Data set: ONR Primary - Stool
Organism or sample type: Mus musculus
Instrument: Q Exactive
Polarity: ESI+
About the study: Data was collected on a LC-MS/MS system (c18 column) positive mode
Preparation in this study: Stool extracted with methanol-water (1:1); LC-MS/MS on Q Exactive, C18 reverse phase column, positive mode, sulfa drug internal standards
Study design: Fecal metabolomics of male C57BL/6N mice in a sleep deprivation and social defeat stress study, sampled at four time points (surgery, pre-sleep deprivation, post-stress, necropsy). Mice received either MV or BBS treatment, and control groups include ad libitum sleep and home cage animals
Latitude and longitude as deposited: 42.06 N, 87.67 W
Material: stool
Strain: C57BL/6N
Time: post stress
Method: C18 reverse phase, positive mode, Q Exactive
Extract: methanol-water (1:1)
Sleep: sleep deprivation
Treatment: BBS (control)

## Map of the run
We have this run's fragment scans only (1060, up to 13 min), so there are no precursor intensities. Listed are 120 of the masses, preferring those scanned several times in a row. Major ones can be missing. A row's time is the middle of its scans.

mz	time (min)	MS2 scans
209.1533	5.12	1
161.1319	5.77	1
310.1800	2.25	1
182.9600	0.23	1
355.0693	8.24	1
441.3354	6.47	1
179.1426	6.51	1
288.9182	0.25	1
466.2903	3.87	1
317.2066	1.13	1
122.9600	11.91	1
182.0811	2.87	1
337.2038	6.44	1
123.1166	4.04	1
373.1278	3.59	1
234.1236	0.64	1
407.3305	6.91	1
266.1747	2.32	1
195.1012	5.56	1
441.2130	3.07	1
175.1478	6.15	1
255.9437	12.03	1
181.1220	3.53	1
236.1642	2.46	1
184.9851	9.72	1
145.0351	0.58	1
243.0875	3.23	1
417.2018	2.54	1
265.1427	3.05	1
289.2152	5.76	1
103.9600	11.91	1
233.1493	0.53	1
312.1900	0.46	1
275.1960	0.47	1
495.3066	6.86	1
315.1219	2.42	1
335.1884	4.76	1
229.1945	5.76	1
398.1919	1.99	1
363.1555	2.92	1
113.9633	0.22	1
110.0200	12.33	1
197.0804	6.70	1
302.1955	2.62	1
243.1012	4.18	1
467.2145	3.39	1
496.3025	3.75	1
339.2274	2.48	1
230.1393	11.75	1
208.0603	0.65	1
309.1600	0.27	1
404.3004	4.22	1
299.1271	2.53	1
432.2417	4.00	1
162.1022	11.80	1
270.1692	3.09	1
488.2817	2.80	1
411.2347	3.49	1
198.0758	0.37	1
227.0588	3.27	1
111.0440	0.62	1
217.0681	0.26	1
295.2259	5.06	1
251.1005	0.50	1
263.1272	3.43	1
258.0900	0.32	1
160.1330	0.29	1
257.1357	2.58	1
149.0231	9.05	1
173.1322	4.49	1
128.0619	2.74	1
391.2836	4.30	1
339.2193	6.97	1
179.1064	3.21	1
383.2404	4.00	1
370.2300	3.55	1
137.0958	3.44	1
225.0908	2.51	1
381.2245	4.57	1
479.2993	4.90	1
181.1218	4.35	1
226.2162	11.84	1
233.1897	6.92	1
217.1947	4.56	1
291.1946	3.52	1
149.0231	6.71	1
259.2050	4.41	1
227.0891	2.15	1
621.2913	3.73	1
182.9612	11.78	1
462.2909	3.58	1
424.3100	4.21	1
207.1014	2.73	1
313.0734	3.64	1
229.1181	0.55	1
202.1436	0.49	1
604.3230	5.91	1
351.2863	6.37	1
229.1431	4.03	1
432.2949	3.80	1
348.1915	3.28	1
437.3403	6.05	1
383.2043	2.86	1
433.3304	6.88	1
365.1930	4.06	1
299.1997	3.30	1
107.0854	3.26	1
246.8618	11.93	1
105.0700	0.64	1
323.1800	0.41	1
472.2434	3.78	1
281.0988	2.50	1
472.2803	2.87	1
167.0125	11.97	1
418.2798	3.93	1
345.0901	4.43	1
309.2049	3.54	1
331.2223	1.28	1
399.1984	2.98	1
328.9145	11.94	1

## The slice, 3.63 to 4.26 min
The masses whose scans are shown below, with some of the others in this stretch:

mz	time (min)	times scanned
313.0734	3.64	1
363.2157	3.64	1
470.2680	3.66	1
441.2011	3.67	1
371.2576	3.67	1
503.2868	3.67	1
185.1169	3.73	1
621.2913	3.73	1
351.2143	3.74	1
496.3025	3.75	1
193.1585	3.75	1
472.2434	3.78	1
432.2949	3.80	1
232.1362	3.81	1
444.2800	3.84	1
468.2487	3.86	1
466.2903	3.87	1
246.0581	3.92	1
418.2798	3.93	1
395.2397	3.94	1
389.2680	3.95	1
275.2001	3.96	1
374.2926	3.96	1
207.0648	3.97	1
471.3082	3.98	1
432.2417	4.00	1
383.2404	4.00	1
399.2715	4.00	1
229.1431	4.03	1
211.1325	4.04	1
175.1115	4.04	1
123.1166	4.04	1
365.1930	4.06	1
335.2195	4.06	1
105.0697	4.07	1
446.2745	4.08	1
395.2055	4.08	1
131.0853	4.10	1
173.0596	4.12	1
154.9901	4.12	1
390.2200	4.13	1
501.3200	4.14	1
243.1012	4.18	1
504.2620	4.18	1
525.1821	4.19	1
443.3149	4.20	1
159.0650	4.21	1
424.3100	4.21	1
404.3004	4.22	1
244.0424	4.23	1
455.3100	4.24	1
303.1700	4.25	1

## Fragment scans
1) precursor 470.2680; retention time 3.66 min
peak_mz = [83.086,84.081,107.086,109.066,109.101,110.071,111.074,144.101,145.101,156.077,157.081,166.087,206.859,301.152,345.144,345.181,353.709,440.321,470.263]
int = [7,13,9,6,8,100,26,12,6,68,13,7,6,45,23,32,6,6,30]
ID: By mass alone: 166.087 C9H12NO2+, 156.077 C6H10N3O2+, 145.101 C11H13+, 110.071 C5H8N3+, 109.101 C8H13+, 107.086 C8H11+, 84.081 C5H10N+, 83.086 C6H11+. Possible markers: 110.071 (histidine immonium).

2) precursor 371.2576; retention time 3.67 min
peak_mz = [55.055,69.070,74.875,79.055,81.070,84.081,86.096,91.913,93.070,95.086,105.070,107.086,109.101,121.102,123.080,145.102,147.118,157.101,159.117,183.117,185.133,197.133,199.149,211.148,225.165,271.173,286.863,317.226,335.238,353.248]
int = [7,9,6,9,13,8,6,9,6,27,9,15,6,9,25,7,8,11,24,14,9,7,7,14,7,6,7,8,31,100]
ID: C24H35O3+; most likely C24H38O5 as [M+H-2H2O]+. No structure assigned. Confidence 0.75. Likely class: Steroids and steroid derivatives.
Candidates for C24H38O5 [M+H-2H2O]+, with the chance of each:
CC(CCC(=O)O)C1CCC2C3C(=CC(O)C12C)C1(C)CCC(O)CC1CC3O 12%
CC(CCC(=O)O)C1CCC2C3C(=O)C(O)C4CC(O)CCC4(C)C3CCC12C 10%
CC(CCC(=O)O)C1CCC2C3C(O)C=C4CC(O)CCC4(C)C3C(O)CC12C 3%
none of these 75%
Peaks:
353.248 = C24H33O2+ (loss of H2O)
317.226 = C24H29+ (loss of 3 H2O)
211.148 = C16H19+
199.149 = C15H19+
197.133 = C15H17+
185.133 = C14H17+
183.117 = C14H15+
159.117 = C12H15+
157.101 = C12H13+
145.102 = C11H13+
123.080 = C8H11O+
121.102 = C9H13+
109.101 = C8H13+
107.086 = C8H11+
105.070 = C8H9+
95.086 = C7H11+
93.070 = C7H9+
81.070 = C6H9+
79.055 = C6H7+
69.070 = C5H9+
55.055 = C4H7+

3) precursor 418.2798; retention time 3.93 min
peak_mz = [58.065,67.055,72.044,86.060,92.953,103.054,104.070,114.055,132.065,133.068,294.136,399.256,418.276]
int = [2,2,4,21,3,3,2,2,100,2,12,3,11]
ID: Best ion formula, uncertain: C21H40NO7+. A better scan would help confirm this. Confidence 0.70.
Peaks:
418.276 = C21H40NO7+ precursor
132.065 = C5H10NO3+
86.060 = C4H8NO+

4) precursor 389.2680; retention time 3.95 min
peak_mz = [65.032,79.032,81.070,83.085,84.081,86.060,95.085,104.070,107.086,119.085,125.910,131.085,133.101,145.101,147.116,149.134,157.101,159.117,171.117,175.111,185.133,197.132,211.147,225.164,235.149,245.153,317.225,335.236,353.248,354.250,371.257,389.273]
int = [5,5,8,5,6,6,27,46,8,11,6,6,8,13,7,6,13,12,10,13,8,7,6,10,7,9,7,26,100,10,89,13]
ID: Best ion formula, uncertain: C24H37O4+. Confidence 0.76. Likely class: Steroids and steroid derivatives.
Peaks:
371.257 = C24H35O3+ (loss of H2O)
353.248 = C24H33O2+ (loss of 2 H2O)
335.236 = C24H31O+ (loss of 3 H2O)
317.225 = C24H29+
245.153 = C16H21O2+
225.164 = C17H21+
211.147 = C16H19+
197.132 = C15H17+
185.133 = C14H17+
175.111 = C12H15O+
171.117 = C13H15+
159.117 = C12H15+
157.101 = C12H13+
147.116 = C11H15+
145.101 = C11H13+
133.101 = C10H13+
131.085 = C10H11+
119.085 = C9H11+
107.086 = C8H11+
95.085 = C7H11+
83.085 = C6H11+
81.070 = C6H9+

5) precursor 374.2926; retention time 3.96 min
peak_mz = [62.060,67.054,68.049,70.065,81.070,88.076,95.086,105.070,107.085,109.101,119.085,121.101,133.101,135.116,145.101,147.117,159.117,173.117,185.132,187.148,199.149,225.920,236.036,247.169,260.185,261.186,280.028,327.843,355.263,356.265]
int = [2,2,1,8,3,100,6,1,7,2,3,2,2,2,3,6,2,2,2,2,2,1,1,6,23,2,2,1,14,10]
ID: By mass alone: 147.117 C11H15+, 107.085 C8H11+, 95.086 C7H11+, 88.076 C4H10NO+, 70.065 C4H8N+.

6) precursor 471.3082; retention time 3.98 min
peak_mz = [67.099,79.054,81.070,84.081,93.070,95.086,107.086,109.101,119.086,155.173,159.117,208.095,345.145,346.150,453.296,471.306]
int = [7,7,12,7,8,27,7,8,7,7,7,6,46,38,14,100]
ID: By mass alone: 119.086 C9H11+, 109.101 C8H13+, 107.086 C8H11+, 95.086 C7H11+, 93.070 C7H9+, 84.081 C5H10N+, 81.070 C6H9+, 79.054 C6H7+.

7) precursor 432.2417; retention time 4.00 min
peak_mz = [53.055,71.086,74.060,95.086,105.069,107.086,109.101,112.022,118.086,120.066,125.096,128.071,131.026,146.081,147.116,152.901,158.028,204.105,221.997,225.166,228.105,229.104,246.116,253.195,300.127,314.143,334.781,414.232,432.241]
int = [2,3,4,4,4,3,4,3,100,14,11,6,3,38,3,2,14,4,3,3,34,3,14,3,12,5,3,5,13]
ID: Best ion formula, uncertain: C21H38NO6S+. The call may need more than this one scan. Confidence 0.60.
Peaks:
432.241 = C21H38NO6S+ precursor
414.232 = C21H36NO5S+ (loss of H2O)
314.143 = C15H24NO4S+
300.127 = C14H22NO4S+
246.116 = C11H20NO3S+
228.105 = C11H18NO2S+
204.105 = C9H18NO2S+
158.028 = C6H8NO2S+
146.081 = C6H12NO3+
128.071 = C6H10NO2+
125.096 = C8H13O+
120.066 = C4H10NO3+
118.086 = C5H12NO2+
74.060 = C3H8NO+

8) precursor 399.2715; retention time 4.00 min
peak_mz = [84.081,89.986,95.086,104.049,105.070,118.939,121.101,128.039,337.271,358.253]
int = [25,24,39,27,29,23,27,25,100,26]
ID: By mass alone: 121.101 C9H13+, 105.070 C8H9+, 104.049 C7H6N+, 95.086 C7H11+, 84.081 C5H10N+. Possible markers: 84.081 (lysine or pipecolate immonium).

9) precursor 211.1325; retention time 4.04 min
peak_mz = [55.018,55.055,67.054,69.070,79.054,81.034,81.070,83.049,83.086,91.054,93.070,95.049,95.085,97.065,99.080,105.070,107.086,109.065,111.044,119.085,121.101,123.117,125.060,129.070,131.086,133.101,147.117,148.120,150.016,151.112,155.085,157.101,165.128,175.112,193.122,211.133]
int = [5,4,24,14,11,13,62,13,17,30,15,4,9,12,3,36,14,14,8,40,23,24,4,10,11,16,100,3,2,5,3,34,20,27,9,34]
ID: Tentatively the lipid FA 12:2;O2 (C12H20O4, [M+H-H2O]+). Confidence 0.50.
Peaks:
211.133 = C12H19O3+ precursor
193.122 = C12H17O2+ (loss of H2O)
175.112 = C12H15O+ (loss of 2 H2O)
165.128 = C11H17O+ (loss of CH2O2)
157.101 = C12H13+ (loss of 3 H2O)
151.112 = C10H15O+ (loss of C2H4O2)
147.117 = C11H15+ (loss of CH2O2 + H2O)
133.101 = C10H13+ (loss of C2H6O3)
131.086 = C10H11+
129.070 = C10H9+
125.060 = C7H9O2+ (loss of C5H10O)
123.117 = C9H15+ (loss of C3H4O3)
121.101 = C9H13+ (loss of C3H6O3)
119.085 = C9H11+ (loss of C3H8O3)
111.044 = C6H7O2+
109.065 = C7H9O+
107.086 = C8H11+
105.070 = C8H9+
97.065 = C6H9O+
95.085 = C7H11+
95.049 = C6H7O+
93.070 = C7H9+
91.054 = C7H7+
83.086 = C6H11+
83.049 = C5H7O+
81.070 = C6H9+
81.034 = C5H5O+
79.054 = C6H7+
69.070 = C5H9+
67.054 = C5H7+
55.055 = C4H7+
55.018 = C3H3O+

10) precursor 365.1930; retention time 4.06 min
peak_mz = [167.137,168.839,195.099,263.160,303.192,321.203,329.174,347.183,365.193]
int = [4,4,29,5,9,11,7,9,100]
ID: Best ion formula, uncertain: C18H30NaO6+. Confidence 0.88.
Peaks:
365.193 = C18H30NaO6+ precursor
347.183 = C18H28NaO5+ (loss of H2O)
321.203 = C17H30NaO4+ (loss of CO2)
303.192 = C17H28NaO3+ (loss of CH2O3)
263.160 = C14H24NaO3+
195.099 = C9H16NaO3+

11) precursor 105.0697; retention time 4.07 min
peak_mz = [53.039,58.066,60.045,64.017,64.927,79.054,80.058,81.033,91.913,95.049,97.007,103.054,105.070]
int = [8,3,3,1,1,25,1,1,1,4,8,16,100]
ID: The ion is C8H9+. A better scan would help confirm this. Confidence 0.97.
Candidates for C8H10O [M+H-H2O]+, with the chance of each:
1-Phenylethanol, CC(O)c1ccccc1 30%
2-Phenylethanol, OCCc1ccccc1 8%
none of these 62%
Peaks:
105.070 = C8H9+ precursor
79.054 = C6H7+ (loss of C2H2)
53.039 = C4H5+ (loss of C4H4)

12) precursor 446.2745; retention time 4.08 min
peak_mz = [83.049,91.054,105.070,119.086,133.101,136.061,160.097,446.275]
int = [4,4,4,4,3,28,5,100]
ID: Best ion formula, uncertain: C23H36N5O4+. This ion alone may not settle the call. Confidence 0.54.
Peaks:
446.275 = C23H36N5O4+ precursor
160.097 = C7H14NO3+
136.061 = C5H6N5+
133.101 = C10H13+
119.086 = C9H11+
105.070 = C8H9+
91.054 = C7H7+
83.049 = C5H7O+

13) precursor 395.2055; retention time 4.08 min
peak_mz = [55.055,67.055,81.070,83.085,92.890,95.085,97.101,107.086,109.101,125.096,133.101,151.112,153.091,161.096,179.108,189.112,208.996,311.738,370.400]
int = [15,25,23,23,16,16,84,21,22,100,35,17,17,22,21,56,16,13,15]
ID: Best ion formula, uncertain: C21H31O7+. Confidence 0.72.
Peaks:
189.112 = C9H17O4+
161.096 = C11H13O+
153.091 = C9H13O2+
151.112 = C10H15O+
133.101 = C10H13+
125.096 = C8H13O+
109.101 = C8H13+
107.086 = C8H11+
97.101 = C7H13+
95.085 = C7H11+
83.085 = C6H11+
81.070 = C6H9+
67.055 = C5H7+
55.055 = C4H7+

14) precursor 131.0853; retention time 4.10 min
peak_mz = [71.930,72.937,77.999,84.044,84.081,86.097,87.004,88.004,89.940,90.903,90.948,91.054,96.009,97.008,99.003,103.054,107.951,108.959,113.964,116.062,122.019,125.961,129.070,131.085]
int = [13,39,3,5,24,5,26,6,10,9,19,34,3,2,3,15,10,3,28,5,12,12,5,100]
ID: Precursor loses C2H4 to 103.054. By mass alone: 129.070 C10H9+, 103.054 C8H7+, 91.054 C7H7+. Possible markers: 91.054 (benzyl or tropylium).

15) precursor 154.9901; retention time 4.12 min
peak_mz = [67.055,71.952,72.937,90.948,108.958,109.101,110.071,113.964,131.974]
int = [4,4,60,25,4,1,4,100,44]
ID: Reads as inorganic or metal-containing ion. Confidence 0.80.

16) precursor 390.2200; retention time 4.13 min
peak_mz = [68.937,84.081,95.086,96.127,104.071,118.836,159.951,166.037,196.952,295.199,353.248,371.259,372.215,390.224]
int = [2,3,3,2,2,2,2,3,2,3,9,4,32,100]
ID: By mass alone: 104.071 C4H10NO2+, 95.086 C7H11+, 84.081 C5H10N+.

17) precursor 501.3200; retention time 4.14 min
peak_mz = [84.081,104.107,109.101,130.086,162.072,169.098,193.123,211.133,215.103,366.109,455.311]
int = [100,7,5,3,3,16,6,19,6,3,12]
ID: By mass alone: 109.101 C8H13+, 104.107 C5H14NO+, 84.081 C5H10N+. Possible markers: 84.081 (lysine or pipecolate immonium).

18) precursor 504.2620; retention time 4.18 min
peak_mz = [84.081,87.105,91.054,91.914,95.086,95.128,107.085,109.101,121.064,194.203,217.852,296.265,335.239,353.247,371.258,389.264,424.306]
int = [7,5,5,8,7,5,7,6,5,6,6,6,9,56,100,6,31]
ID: Best ion formula, uncertain: C24H42NO8S+. Much of the strong signal is not assigned to this ion.

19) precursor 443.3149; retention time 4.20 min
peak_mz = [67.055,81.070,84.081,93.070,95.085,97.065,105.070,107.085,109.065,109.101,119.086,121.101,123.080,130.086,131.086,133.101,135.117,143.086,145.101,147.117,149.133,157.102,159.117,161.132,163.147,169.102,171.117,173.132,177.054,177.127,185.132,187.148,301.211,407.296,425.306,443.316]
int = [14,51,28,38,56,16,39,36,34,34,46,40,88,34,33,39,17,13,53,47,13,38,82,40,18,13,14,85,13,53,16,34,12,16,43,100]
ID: Precursor loses H2O to 425.306. By mass alone: 173.132 C13H17+, 171.117 C13H15+, 163.147 C12H19+, 161.132 C12H17+, 159.117 C12H15+, 157.102 C12H13+, 149.133 C11H17+, 147.117 C11H15+, 145.101 C11H13+, 143.086 C11H11+, 135.117 C10H15+, 133.101 C10H13+, 131.086 C10H11+, 130.086 C6H12NO2+, 123.080 C8H11O+, 121.101 C9H13+, 119.086 C9H11+, 109.101 C8H13+, 109.065 C7H9O+, 107.085 C8H11+, 105.070 C8H9+, 97.065 C6H9O+, 95.085 C7H11+, 93.070 C7H9+, 84.081 C5H10N+, 81.070 C6H9+, 67.055 C5H7+. Possible markers: 84.081 (lysine or pipecolate immonium).

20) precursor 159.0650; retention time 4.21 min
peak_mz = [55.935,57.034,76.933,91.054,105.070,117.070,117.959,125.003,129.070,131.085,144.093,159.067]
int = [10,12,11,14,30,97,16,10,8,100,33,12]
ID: Best ion formula, uncertain: C7H11O4+. A better scan would help confirm this.

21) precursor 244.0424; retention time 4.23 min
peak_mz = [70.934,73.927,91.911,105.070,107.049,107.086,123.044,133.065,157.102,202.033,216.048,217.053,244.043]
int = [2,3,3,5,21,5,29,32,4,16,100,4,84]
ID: Best ion formula, uncertain: C13H10NO2S+. Confidence 0.78.
Peaks:
244.043 = C13H10NO2S+ precursor
216.048 = C12H10NOS+ (loss of CO)
123.044 = C7H7O2+
107.049 = C7H7O+

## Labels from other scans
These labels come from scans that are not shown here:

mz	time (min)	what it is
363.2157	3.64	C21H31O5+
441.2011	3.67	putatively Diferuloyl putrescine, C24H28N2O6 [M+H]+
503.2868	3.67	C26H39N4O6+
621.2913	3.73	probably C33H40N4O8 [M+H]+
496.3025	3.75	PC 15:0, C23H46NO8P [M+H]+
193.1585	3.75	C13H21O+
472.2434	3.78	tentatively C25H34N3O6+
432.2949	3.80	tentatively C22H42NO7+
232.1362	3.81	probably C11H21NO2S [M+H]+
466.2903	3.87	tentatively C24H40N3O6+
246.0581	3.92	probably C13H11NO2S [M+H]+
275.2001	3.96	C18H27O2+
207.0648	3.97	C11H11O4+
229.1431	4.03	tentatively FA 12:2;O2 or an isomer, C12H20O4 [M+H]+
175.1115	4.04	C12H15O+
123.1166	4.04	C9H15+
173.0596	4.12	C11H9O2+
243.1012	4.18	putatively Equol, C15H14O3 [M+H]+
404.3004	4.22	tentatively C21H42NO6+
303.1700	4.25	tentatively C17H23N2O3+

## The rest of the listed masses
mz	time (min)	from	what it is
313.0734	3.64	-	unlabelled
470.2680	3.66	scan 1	unlabelled
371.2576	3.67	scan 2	probably C24H38O5 [M+H-2H2O]+
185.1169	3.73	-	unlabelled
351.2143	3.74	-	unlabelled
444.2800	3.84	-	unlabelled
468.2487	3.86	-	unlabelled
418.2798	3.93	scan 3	tentatively C21H40NO7+
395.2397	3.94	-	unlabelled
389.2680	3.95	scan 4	tentatively C24H37O4+
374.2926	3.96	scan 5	unlabelled
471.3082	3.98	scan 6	unlabelled
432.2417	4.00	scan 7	tentatively C21H38NO6S+
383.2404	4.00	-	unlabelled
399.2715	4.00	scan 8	unlabelled
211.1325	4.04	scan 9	tentatively FA 12:2;O2, C12H20O4 [M+H-H2O]+
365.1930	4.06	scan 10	tentatively C18H30NaO6+
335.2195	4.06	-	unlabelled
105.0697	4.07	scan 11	probably C8H9+
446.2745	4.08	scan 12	tentatively C23H36N5O4+
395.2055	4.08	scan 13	tentatively C21H31O7+
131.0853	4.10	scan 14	unlabelled
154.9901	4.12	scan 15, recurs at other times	probably an inorganic or metal-containing ion (perhaps background, or a peak's tail)
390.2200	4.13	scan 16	unlabelled
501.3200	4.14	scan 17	unlabelled
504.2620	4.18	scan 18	tentatively C24H42NO8S+ (the spectrum may be mixed)
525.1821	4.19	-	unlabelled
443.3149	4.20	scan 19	unlabelled
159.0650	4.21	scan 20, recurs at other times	tentatively C7H11O4+ (perhaps background, or a peak's tail)
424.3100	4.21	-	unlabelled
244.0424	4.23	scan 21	tentatively C13H10NO2S+
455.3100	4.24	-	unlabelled